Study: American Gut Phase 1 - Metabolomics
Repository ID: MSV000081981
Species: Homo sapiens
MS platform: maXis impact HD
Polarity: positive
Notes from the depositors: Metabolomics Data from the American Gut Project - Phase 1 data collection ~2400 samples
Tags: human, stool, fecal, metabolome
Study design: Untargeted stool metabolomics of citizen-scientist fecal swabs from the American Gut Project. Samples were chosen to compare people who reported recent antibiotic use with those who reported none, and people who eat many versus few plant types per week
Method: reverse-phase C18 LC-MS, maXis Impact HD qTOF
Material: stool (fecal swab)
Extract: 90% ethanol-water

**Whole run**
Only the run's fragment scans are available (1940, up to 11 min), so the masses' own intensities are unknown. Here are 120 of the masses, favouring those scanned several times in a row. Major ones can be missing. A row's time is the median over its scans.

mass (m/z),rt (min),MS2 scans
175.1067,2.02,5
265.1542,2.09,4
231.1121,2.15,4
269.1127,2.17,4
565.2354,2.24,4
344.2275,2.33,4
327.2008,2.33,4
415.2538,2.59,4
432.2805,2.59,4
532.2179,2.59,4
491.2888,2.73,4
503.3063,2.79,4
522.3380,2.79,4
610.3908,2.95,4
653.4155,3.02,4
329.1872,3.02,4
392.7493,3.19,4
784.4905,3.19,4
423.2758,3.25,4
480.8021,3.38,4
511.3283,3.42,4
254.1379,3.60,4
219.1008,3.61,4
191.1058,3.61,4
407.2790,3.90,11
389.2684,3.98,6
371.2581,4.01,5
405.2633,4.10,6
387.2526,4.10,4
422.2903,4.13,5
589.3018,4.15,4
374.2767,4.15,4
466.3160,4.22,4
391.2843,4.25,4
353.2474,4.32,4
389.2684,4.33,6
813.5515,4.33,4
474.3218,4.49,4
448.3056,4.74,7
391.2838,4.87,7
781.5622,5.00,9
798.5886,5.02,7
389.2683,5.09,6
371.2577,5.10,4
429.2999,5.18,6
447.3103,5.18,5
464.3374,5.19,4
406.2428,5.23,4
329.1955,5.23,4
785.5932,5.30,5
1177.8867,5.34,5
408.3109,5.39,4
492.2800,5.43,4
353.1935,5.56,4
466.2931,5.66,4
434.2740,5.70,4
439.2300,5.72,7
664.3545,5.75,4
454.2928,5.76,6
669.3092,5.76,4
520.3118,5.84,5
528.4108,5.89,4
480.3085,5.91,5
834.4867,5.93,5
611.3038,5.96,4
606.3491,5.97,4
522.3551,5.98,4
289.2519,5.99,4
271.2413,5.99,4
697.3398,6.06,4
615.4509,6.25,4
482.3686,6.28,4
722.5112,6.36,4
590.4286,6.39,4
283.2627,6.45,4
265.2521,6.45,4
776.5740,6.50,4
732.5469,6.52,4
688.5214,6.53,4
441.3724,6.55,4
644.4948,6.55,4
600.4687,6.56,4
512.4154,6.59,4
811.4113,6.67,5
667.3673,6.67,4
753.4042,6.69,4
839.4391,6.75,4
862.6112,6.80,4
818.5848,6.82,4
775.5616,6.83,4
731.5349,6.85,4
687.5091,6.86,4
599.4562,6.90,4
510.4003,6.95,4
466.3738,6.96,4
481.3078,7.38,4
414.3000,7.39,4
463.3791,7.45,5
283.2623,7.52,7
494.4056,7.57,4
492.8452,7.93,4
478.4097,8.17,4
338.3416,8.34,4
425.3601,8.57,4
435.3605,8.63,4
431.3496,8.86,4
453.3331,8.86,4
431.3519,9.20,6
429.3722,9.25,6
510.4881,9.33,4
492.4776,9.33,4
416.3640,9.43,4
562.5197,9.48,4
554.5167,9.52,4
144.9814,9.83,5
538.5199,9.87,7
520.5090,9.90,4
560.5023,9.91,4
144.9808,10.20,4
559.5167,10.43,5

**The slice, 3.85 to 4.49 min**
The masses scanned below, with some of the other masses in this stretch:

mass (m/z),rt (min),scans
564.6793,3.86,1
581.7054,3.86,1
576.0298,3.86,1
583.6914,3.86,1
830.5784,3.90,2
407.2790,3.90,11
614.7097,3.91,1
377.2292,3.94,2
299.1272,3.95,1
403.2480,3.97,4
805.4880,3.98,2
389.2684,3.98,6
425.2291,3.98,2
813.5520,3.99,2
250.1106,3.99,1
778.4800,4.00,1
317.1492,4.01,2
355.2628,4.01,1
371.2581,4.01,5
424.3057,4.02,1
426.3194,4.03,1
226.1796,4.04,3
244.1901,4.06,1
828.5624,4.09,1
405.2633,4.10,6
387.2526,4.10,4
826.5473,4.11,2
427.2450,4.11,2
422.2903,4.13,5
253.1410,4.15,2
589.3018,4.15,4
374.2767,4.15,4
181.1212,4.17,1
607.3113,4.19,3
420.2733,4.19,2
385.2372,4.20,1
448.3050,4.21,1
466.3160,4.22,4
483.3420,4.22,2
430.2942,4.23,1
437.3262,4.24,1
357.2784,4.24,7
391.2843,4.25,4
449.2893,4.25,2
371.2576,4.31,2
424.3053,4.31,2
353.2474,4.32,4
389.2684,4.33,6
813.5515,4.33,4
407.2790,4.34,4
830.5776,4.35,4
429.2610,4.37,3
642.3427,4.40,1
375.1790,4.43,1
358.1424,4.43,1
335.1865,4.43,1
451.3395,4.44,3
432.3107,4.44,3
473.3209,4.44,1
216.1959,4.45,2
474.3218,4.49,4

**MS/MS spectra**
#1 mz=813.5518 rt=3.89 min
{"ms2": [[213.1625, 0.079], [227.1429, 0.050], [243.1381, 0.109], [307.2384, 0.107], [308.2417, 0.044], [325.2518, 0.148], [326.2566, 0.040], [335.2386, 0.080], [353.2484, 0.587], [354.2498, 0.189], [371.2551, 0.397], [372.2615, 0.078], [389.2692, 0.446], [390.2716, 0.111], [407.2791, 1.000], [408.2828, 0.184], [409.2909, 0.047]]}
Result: The ion is C48H77O10+.

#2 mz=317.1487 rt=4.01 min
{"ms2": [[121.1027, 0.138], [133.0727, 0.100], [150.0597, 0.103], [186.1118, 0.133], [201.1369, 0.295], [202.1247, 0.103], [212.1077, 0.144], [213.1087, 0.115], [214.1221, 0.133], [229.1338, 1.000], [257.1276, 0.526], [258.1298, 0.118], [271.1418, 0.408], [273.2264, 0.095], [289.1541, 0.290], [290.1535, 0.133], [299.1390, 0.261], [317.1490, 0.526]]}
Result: C17H21N2O4+; most likely C17H20N2O4 as [M+H]+. No structure assigned. (p = 0.80).
Peak assignments:
m/z 317.1490 C17H21N2O4+ precursor
m/z 299.1390 C17H19N2O3+
m/z 289.1541 C16H21N2O3+
m/z 271.1418 C16H19N2O2+
m/z 257.1276 C15H17N2O2+
m/z 214.1221 C14H16NO+
m/z 201.1369 C13H17N2+
m/z 186.1118 C9H16NO3+

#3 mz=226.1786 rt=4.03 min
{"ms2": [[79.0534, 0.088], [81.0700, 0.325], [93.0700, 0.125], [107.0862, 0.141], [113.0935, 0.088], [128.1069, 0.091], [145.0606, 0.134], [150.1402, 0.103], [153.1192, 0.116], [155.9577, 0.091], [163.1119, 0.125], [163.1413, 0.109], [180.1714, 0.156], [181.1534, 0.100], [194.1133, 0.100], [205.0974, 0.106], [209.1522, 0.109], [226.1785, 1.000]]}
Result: The ion is C13H24NO2+. A better scan would help confirm this.

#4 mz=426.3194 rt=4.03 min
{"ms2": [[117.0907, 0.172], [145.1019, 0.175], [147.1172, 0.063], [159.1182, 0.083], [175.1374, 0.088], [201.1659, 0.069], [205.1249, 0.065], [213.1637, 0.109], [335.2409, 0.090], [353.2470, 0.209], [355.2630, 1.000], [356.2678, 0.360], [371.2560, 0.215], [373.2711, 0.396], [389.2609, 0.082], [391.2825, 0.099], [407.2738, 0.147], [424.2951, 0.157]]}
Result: [M+NH4]+ of C24H40O5; probably cholic acid, CC(CCC(=O)O)C1CCC2C3C(O)CC4CC(O)CCC4(C)C3CC(O)C12C or a near isomer. (p = 0.77). Likely class: Steroids and steroid derivatives.
Peak assignments:
m/z 391.2825 C24H39O4+
m/z 373.2711 C24H37O3+
m/z 355.2630 C24H35O2+
m/z 213.1637 C16H21+
m/z 117.0907 C6H13O2+
Chance of each structure for C24H40O5 [M+NH4]+:
cholic acid, CC(CCC(=O)O)C1CCC2C3C(O)CC4CC(O)CCC4(C)C3CC(O)C12C 0.05
avicholic acid, CC(CCC(=O)O)C1C(O)CC2C3C(O)CC4CC(O)CCC4(C)C3CCC21C 0.05
1,3,12-Trihydroxycholan-24-oic acid, CC(CCC(=O)O)C1CCC2C3CCC4CC(O)CC(O)C4(C)C3CC(O)C12C 0.05
CC(CCC(=O)O)C1CCC2C3C(O)CC4CC(O)CCC4(C)C3C(O)CC12C 0.05
3a,4b,12a-Trihydroxy-5b-cholanoic acid, CC(CCC(=O)O)C1CCC2C3CCC4C(O)C(O)CCC4(C)C3CC(O)C12C 0.05
none of these 0.75

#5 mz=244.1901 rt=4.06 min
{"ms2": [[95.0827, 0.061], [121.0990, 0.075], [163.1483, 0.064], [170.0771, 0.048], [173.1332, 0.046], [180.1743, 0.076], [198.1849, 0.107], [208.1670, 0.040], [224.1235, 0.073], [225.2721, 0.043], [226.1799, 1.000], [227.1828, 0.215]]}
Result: [M+H]+ of C13H25NO3; a weak lead is N-Undecanoylglycine, CCCCCCCCCCC(=O)NCC(=O)O or something close to it. A better scan would help confirm this. (p = 0.54).
Peak assignments:
m/z 226.1799 C13H24NO2+
m/z 198.1849 C12H24NO+
m/z 180.1743 C12H22N+
Chance of each structure for C13H25NO3 [M+H]+:
N-Undecanoylglycine, CCCCCCCCCCC(=O)NCC(=O)O 0.48
none of these 0.52

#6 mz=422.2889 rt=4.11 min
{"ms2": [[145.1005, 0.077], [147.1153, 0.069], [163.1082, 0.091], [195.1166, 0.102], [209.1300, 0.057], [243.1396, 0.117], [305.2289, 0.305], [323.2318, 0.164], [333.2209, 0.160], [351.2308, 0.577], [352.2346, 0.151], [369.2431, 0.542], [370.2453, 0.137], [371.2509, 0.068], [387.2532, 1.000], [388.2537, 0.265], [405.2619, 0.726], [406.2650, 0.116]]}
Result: The ion is C24H40NO5+. A better scan would help confirm this.

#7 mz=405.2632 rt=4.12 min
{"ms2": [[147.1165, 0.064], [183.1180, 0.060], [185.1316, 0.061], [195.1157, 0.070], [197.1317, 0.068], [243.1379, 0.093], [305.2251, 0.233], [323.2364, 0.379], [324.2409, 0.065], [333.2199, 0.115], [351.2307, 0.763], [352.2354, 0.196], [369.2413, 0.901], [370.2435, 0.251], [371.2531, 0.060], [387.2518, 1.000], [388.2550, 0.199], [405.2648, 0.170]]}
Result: [M+H]+ of 3a-7,12-diketo-cholanic-acid (C24H36O5); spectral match. CC(CCC(=O)O)C1CCC2C3C(=O)CC4CC(O)CCC4(C)C3CC(=O)C12C.
Peak assignments:
m/z 405.2648 C24H37O5+ precursor
m/z 387.2518 C24H35O4+
m/z 369.2413 C24H33O3+
m/z 351.2307 C24H31O2+
m/z 333.2199 C24H29O+
m/z 323.2364 C23H31O+
m/z 305.2251 C23H29+
m/z 243.1379 C16H19O2+
m/z 197.1317 C15H17+
m/z 195.1157 C15H15+
m/z 185.1316 C14H17+

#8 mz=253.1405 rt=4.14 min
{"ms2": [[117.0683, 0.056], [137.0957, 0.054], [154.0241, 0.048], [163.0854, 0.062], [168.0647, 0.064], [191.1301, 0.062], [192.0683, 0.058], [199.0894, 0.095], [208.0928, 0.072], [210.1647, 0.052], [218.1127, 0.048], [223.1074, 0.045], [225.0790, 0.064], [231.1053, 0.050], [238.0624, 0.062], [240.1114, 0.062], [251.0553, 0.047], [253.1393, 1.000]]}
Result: The ion is C12H22NaO4+. This ion alone may not settle the call.

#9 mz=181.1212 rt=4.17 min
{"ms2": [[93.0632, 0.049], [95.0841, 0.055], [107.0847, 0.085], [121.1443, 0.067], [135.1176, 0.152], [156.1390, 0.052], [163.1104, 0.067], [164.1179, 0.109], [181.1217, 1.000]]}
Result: Ion formula probably C11H17O2+.

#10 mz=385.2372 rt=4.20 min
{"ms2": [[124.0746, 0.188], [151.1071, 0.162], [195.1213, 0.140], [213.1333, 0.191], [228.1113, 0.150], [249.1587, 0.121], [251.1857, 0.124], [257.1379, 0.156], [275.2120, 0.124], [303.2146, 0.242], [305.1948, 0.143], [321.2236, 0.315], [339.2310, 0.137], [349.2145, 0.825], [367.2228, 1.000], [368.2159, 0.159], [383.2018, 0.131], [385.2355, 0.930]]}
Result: The ion is C24H33O4+.

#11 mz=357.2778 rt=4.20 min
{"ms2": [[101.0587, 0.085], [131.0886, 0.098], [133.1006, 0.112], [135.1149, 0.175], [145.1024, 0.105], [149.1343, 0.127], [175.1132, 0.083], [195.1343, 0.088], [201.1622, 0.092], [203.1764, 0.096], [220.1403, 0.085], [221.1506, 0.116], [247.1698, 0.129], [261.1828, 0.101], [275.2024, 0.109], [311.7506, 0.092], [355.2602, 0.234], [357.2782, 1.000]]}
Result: Ion formula probably C24H37O2+.

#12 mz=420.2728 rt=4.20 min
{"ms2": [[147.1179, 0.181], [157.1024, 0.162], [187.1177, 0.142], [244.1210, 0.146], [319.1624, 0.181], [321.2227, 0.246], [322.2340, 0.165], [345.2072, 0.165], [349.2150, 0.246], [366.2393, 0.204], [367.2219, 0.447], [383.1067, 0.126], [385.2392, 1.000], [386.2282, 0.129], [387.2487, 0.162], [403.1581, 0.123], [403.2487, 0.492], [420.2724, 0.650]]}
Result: The ion is C24H38NO5+.

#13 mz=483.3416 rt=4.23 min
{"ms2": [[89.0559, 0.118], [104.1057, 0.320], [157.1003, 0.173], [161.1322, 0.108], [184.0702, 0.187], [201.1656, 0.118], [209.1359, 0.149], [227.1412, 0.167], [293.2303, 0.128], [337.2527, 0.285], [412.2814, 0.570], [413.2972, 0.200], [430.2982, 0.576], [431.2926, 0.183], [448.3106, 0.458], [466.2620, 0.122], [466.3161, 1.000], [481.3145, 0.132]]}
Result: [M+NH4]+ of C26H43NO6; a weak lead is glycocholic acid, CC(CCC(=O)NCC(=O)O)C1CCC2C3C(O)CC4CC(O)CCC4(C)C3CC(O)C12C or something close to it. (p = 0.58). Likely class: Steroids and steroid derivatives.
Peak assignments:
m/z 466.3161 C26H44NO6+
m/z 413.2972 C22H41N2O5+
m/z 412.2814 C26H38NO3+
m/z 293.2303 C15H33O5+
m/z 227.1412 C16H19O+
m/z 161.1322 C12H17+
m/z 157.1003 C12H13+
m/z 104.1057 C5H14NO+

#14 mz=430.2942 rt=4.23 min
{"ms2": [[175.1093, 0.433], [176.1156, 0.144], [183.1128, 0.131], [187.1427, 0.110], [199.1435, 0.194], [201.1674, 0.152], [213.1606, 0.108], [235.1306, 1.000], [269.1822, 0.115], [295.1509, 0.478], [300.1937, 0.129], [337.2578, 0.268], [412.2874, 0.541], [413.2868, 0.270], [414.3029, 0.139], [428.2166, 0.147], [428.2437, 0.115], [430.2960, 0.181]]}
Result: Ion formula probably C26H40NO4+. Much of the strong signal is not assigned to this ion.

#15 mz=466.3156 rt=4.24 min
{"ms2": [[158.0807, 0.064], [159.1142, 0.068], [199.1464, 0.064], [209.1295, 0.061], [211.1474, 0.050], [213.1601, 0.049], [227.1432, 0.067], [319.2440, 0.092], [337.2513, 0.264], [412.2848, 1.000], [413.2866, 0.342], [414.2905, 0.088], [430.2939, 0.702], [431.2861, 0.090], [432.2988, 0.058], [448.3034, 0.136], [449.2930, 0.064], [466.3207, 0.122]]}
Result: Elutes with scan 13, and the two masses fit one molecule, C26H43NO6, as [M+NH4]+ there and [M+H]+ here. So this ion is probably C26H44NO6+.
Peak assignments:
m/z 448.3034 C26H42NO5+
m/z 430.2939 C26H40NO4+
m/z 337.2513 C24H33O+
m/z 211.1474 C16H19+
m/z 199.1464 C15H19+
m/z 158.0807 C7H12NO3+

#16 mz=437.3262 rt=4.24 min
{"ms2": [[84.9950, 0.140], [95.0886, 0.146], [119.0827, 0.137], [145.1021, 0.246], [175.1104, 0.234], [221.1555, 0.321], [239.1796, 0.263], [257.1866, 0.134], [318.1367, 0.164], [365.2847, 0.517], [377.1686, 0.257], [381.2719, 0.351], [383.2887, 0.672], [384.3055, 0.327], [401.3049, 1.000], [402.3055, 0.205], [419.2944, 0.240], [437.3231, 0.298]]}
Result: Ion formula probably C26H45O5+.

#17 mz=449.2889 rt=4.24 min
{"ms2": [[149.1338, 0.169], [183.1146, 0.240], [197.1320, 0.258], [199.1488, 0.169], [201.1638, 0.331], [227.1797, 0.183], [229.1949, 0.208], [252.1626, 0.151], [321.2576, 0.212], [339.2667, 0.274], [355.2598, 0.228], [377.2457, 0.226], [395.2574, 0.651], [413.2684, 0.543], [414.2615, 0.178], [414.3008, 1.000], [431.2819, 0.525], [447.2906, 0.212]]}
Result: Ion formula probably C26H41O6+.

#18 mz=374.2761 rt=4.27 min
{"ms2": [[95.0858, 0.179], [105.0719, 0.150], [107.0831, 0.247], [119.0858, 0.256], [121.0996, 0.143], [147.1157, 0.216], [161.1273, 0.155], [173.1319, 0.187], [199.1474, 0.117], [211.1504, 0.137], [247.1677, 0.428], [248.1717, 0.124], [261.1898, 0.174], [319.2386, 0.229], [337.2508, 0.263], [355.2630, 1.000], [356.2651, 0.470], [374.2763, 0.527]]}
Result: Small ions: 173.1319 C13H17+, 147.1157 C11H15+, 95.0858 C7H11+.

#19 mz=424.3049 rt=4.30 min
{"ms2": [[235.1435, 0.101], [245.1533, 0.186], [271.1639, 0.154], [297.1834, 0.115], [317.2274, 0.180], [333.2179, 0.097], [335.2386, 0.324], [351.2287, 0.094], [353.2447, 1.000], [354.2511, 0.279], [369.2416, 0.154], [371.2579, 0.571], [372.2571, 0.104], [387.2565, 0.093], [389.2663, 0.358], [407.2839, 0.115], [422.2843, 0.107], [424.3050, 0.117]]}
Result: [M+NH4]+ of C24H38O5; best candidate, uncertain: 7-Ketodeoxycholic acid, CC(CCC(=O)O)C1CCC2C3C(=O)CC4CC(O)CCC4(C)C3CC(O)C12C. (p = 0.63).
Peak assignments:
m/z 424.3050 C24H42NO5+ precursor
m/z 389.2663 C24H37O4+
m/z 371.2579 C24H35O3+
m/z 353.2447 C24H33O2+
Chance of each structure for C24H38O5 [M+NH4]+:
7-Ketodeoxycholic acid, CC(CCC(=O)O)C1CCC2C3C(=O)CC4CC(O)CCC4(C)C3CC(O)C12C 0.63
none of these 0.37

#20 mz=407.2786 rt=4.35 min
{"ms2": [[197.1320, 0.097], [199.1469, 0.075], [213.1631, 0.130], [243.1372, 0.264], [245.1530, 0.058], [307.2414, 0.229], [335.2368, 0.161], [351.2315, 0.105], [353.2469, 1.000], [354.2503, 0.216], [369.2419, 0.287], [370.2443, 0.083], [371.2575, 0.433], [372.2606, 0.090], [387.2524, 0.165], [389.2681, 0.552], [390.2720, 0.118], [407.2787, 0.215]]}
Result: Elutes with scan 19, and together they fit one molecule, C24H38O5, as [M+NH4]+ there and [M+H]+ here. Going by this scan only: C24H38O5, [M+H]+: 3-alpha-7-beta-12-keto or an isomer (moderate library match). CC(CCC(=O)O)C1CCC2C3C(O)CC4CC(O)CCC4(C)C3CC(=O)C12C.
Peak assignments:
m/z 407.2787 C24H39O5+ precursor
m/z 389.2681 C24H37O4+
m/z 371.2575 C24H35O3+
m/z 353.2469 C24H33O2+
m/z 335.2368 C24H31O+
m/z 307.2414 C23H31+
m/z 245.1530 C16H21O2+
m/z 213.1631 C16H21+
m/z 199.1469 C15H19+
m/z 197.1320 C15H17+

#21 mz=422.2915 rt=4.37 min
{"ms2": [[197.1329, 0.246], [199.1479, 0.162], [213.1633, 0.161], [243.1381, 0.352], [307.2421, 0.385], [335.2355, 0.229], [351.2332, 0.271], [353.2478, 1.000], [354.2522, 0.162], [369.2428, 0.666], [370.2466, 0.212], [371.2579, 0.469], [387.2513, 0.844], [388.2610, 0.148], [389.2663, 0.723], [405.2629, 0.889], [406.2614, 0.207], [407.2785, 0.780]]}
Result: This mass peaks at the same time as that of scan 7, and together they fit one molecule, C24H36O5, as [M+H]+ there and [M+NH4]+ here. The ion is then C24H40NO5+.

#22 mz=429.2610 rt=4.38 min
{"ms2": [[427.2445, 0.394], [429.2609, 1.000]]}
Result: Comes out with scan 19, and the two masses fit one molecule, C24H38O5, as [M+NH4]+ there and [M+Na]+ here. So this ion is probably C24H38NaO5+.

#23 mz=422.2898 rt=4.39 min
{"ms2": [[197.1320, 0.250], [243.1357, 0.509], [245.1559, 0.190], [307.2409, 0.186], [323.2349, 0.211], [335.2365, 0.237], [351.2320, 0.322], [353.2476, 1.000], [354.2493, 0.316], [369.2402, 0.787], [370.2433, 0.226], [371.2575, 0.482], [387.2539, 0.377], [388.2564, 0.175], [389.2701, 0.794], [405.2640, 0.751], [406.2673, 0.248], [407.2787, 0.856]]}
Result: This mass peaks at the same time as that of scan 7, and the two masses fit one molecule, C24H36O5, as [M+H]+ there and [M+NH4]+ here. That would make the ion C24H40NO5+.

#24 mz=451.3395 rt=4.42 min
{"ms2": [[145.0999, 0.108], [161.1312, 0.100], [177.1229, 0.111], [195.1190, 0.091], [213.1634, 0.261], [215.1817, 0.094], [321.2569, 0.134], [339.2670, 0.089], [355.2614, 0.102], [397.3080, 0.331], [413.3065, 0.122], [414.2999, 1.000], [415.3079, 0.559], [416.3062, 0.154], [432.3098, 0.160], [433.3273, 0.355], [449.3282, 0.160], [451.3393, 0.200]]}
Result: Ion formula probably C27H47O5+. A better scan would help confirm this.

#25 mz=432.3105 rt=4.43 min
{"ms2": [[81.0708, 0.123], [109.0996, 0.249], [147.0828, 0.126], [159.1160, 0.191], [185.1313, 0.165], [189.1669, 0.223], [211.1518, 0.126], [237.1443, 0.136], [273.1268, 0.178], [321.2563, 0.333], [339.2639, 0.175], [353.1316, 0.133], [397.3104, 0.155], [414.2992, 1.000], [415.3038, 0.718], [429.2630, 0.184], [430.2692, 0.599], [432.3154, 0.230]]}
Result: The ion is C26H42NO4+.

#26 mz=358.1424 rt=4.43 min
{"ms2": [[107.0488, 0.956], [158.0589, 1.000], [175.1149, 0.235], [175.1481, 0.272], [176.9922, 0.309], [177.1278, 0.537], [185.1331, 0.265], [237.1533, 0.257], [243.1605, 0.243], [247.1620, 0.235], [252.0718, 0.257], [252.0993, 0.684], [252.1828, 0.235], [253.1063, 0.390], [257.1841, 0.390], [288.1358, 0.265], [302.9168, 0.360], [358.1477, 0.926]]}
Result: Small ions: 107.0488 C7H7O+. Formula candidates: C15H24N3O5S+ 0.11.

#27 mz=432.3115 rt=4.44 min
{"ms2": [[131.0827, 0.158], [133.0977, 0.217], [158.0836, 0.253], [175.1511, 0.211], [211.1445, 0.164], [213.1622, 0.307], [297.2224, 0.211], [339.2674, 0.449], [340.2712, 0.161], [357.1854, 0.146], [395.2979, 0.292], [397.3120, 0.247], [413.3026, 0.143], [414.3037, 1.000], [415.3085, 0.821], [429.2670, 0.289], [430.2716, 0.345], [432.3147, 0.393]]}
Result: The ion is C26H42NO4+.

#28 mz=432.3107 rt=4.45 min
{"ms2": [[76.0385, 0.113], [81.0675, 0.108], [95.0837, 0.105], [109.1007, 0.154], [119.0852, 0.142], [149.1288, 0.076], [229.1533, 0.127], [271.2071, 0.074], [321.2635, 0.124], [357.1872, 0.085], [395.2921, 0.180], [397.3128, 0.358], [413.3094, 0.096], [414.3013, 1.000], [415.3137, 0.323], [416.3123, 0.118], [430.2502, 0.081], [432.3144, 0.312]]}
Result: The ion is C26H42NO4+.

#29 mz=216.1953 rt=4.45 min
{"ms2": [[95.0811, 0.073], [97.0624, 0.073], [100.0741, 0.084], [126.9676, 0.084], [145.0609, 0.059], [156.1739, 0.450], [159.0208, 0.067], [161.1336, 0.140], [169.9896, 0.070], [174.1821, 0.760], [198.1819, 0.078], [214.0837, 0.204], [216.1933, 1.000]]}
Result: The ion is C12H26NO2+. A better scan would help confirm this.

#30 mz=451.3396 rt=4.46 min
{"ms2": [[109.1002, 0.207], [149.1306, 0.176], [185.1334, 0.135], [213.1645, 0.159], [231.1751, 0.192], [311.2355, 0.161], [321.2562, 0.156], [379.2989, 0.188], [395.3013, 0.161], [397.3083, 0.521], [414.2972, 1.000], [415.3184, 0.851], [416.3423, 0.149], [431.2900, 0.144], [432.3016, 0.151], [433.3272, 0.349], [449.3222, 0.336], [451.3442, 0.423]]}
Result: Ion formula probably C27H47O5+.

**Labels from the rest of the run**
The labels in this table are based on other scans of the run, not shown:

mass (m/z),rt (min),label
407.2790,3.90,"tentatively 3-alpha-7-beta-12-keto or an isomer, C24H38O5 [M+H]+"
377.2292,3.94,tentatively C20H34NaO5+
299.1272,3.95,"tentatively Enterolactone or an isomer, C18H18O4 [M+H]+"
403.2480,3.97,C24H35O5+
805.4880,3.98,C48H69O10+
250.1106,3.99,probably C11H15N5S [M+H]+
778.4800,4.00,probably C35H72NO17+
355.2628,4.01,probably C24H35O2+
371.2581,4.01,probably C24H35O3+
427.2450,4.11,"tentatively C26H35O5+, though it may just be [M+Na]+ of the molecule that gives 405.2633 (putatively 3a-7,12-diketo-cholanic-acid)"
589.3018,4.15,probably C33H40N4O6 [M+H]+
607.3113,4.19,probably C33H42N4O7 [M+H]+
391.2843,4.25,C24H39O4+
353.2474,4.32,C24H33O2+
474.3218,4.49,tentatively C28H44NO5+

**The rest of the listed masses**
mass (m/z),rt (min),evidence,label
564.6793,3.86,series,"likely a PEG-type polymer or detergent, one of a series with steps of C2H4O"
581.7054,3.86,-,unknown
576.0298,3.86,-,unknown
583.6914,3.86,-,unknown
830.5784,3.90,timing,probably [2M+NH4]+ of the molecule that gives 407.2790 (tentatively 3-alpha-7-beta-12-keto or an isomer)
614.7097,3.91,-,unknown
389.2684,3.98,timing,probably [M+H-H2O]+ of the molecule that gives 407.2790 (tentatively 3-alpha-7-beta-12-keto or an isomer)
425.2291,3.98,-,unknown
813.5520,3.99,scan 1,probably C48H77O10+
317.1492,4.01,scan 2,probably C17H20N2O4 [M+H]+
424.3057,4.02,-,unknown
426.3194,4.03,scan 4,"likely cholic acid or an isomer, C24H40O5 [M+NH4]+"
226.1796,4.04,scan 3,probably C13H24NO2+
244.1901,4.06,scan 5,"tentatively N-Undecanoylglycine or an isomer, C13H25NO3 [M+H]+"
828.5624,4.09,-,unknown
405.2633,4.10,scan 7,"putatively 3a-7,12-diketo-cholanic-acid, C24H36O5 [M+H]+"
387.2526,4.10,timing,"probably [M+H-H2O]+ of the molecule that gives 405.2633 (putatively 3a-7,12-diketo-cholanic-acid)"
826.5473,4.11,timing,"probably [2M+NH4]+ of the molecule that gives 405.2633 (putatively 3a-7,12-diketo-cholanic-acid)"
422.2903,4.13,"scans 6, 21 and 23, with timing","probably [M+NH4]+ of the molecule that gives 405.2633 (putatively 3a-7,12-diketo-cholanic-acid)"
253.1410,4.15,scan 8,probably C12H22NaO4+
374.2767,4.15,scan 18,unknown
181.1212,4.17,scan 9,tentatively C11H17O2+
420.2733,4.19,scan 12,probably C24H38NO5+
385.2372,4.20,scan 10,probably C24H33O4+
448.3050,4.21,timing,probably [M+H-H2O]+ of the molecule that gives 483.3420 (tentatively glycocholic acid or an isomer)
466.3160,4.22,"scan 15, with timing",probably [M+H]+ of the molecule that gives 483.3420 (tentatively glycocholic acid or an isomer)
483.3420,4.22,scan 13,"tentatively glycocholic acid or an isomer, C26H43NO6 [M+NH4]+"
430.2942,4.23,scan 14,tentatively C26H40NO4+ (the spectrum may be mixed)
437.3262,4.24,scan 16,tentatively C26H45O5+
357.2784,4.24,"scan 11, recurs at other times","tentatively C24H37O2+ (perhaps background, or a peak's tail)"
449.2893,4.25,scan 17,tentatively C26H41O6+
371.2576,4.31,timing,probably [M+H-2H2O]+ of the molecule that gives 407.2790 (tentatively 3-alpha-7-beta-12-keto or an isomer)
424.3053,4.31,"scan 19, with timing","tentatively 7-Ketodeoxycholic acid, C24H38O5 [M+NH4]+, though it may just be [M+NH4]+ of the molecule that gives 407.2790 (tentatively 3-alpha-7-beta-12-keto or an isomer)"
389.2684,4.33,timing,probably [M+H-H2O]+ of the molecule that gives 407.2790 (tentatively 3-alpha-7-beta-12-keto or an isomer)
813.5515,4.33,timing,probably [2M+H]+ of the molecule that gives 407.2790 (tentatively 3-alpha-7-beta-12-keto or an isomer)
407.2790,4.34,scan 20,"tentatively 3-alpha-7-beta-12-keto or an isomer, C24H38O5 [M+H]+"
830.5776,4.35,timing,probably [2M+NH4]+ of the molecule that gives 407.2790 (tentatively 3-alpha-7-beta-12-keto or an isomer)
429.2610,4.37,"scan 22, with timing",probably [M+Na]+ of the molecule that gives 407.2790 (tentatively 3-alpha-7-beta-12-keto or an isomer)
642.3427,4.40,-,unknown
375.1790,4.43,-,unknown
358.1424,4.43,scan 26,unknown
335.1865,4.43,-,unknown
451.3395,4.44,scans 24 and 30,tentatively C27H47O5+
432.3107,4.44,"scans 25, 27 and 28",probably C26H42NO4+
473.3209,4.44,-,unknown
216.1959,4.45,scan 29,probably C12H26NO2+

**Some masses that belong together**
- At 3.90 min, 3 masses probably come from one molecule, tentatively 3-alpha-7-beta-12-keto or an isomer (C24H38O5): 407.2790 [M+H]+, 389.2684 [M+H-H2O]+ and 830.5784 [2M+NH4]+.
- At 4.10 min, 4 masses probably come from one molecule, putatively 3a-7,12-diketo-cholanic-acid (C24H36O5): 405.2633 [M+H]+, 422.2903 [M+NH4]+, 387.2526 [M+H-H2O]+ and 826.5473 [2M+NH4]+.
- At 4.22 min, 3 masses probably come from one molecule, tentatively glycocholic acid or an isomer (C26H43NO6): 483.3420 [M+NH4]+, 466.3160 [M+H]+ and 448.3050 [M+H-H2O]+.
- At 4.34 min, 6 masses probably come from one molecule, tentatively 3-alpha-7-beta-12-keto or an isomer (C24H38O5): 407.2790 [M+H]+, 429.2610 [M+Na]+, 389.2684 [M+H-H2O]+, 371.2576 [M+H-2H2O]+, 813.5515 [2M+H]+ and 830.5776 [2M+NH4]+.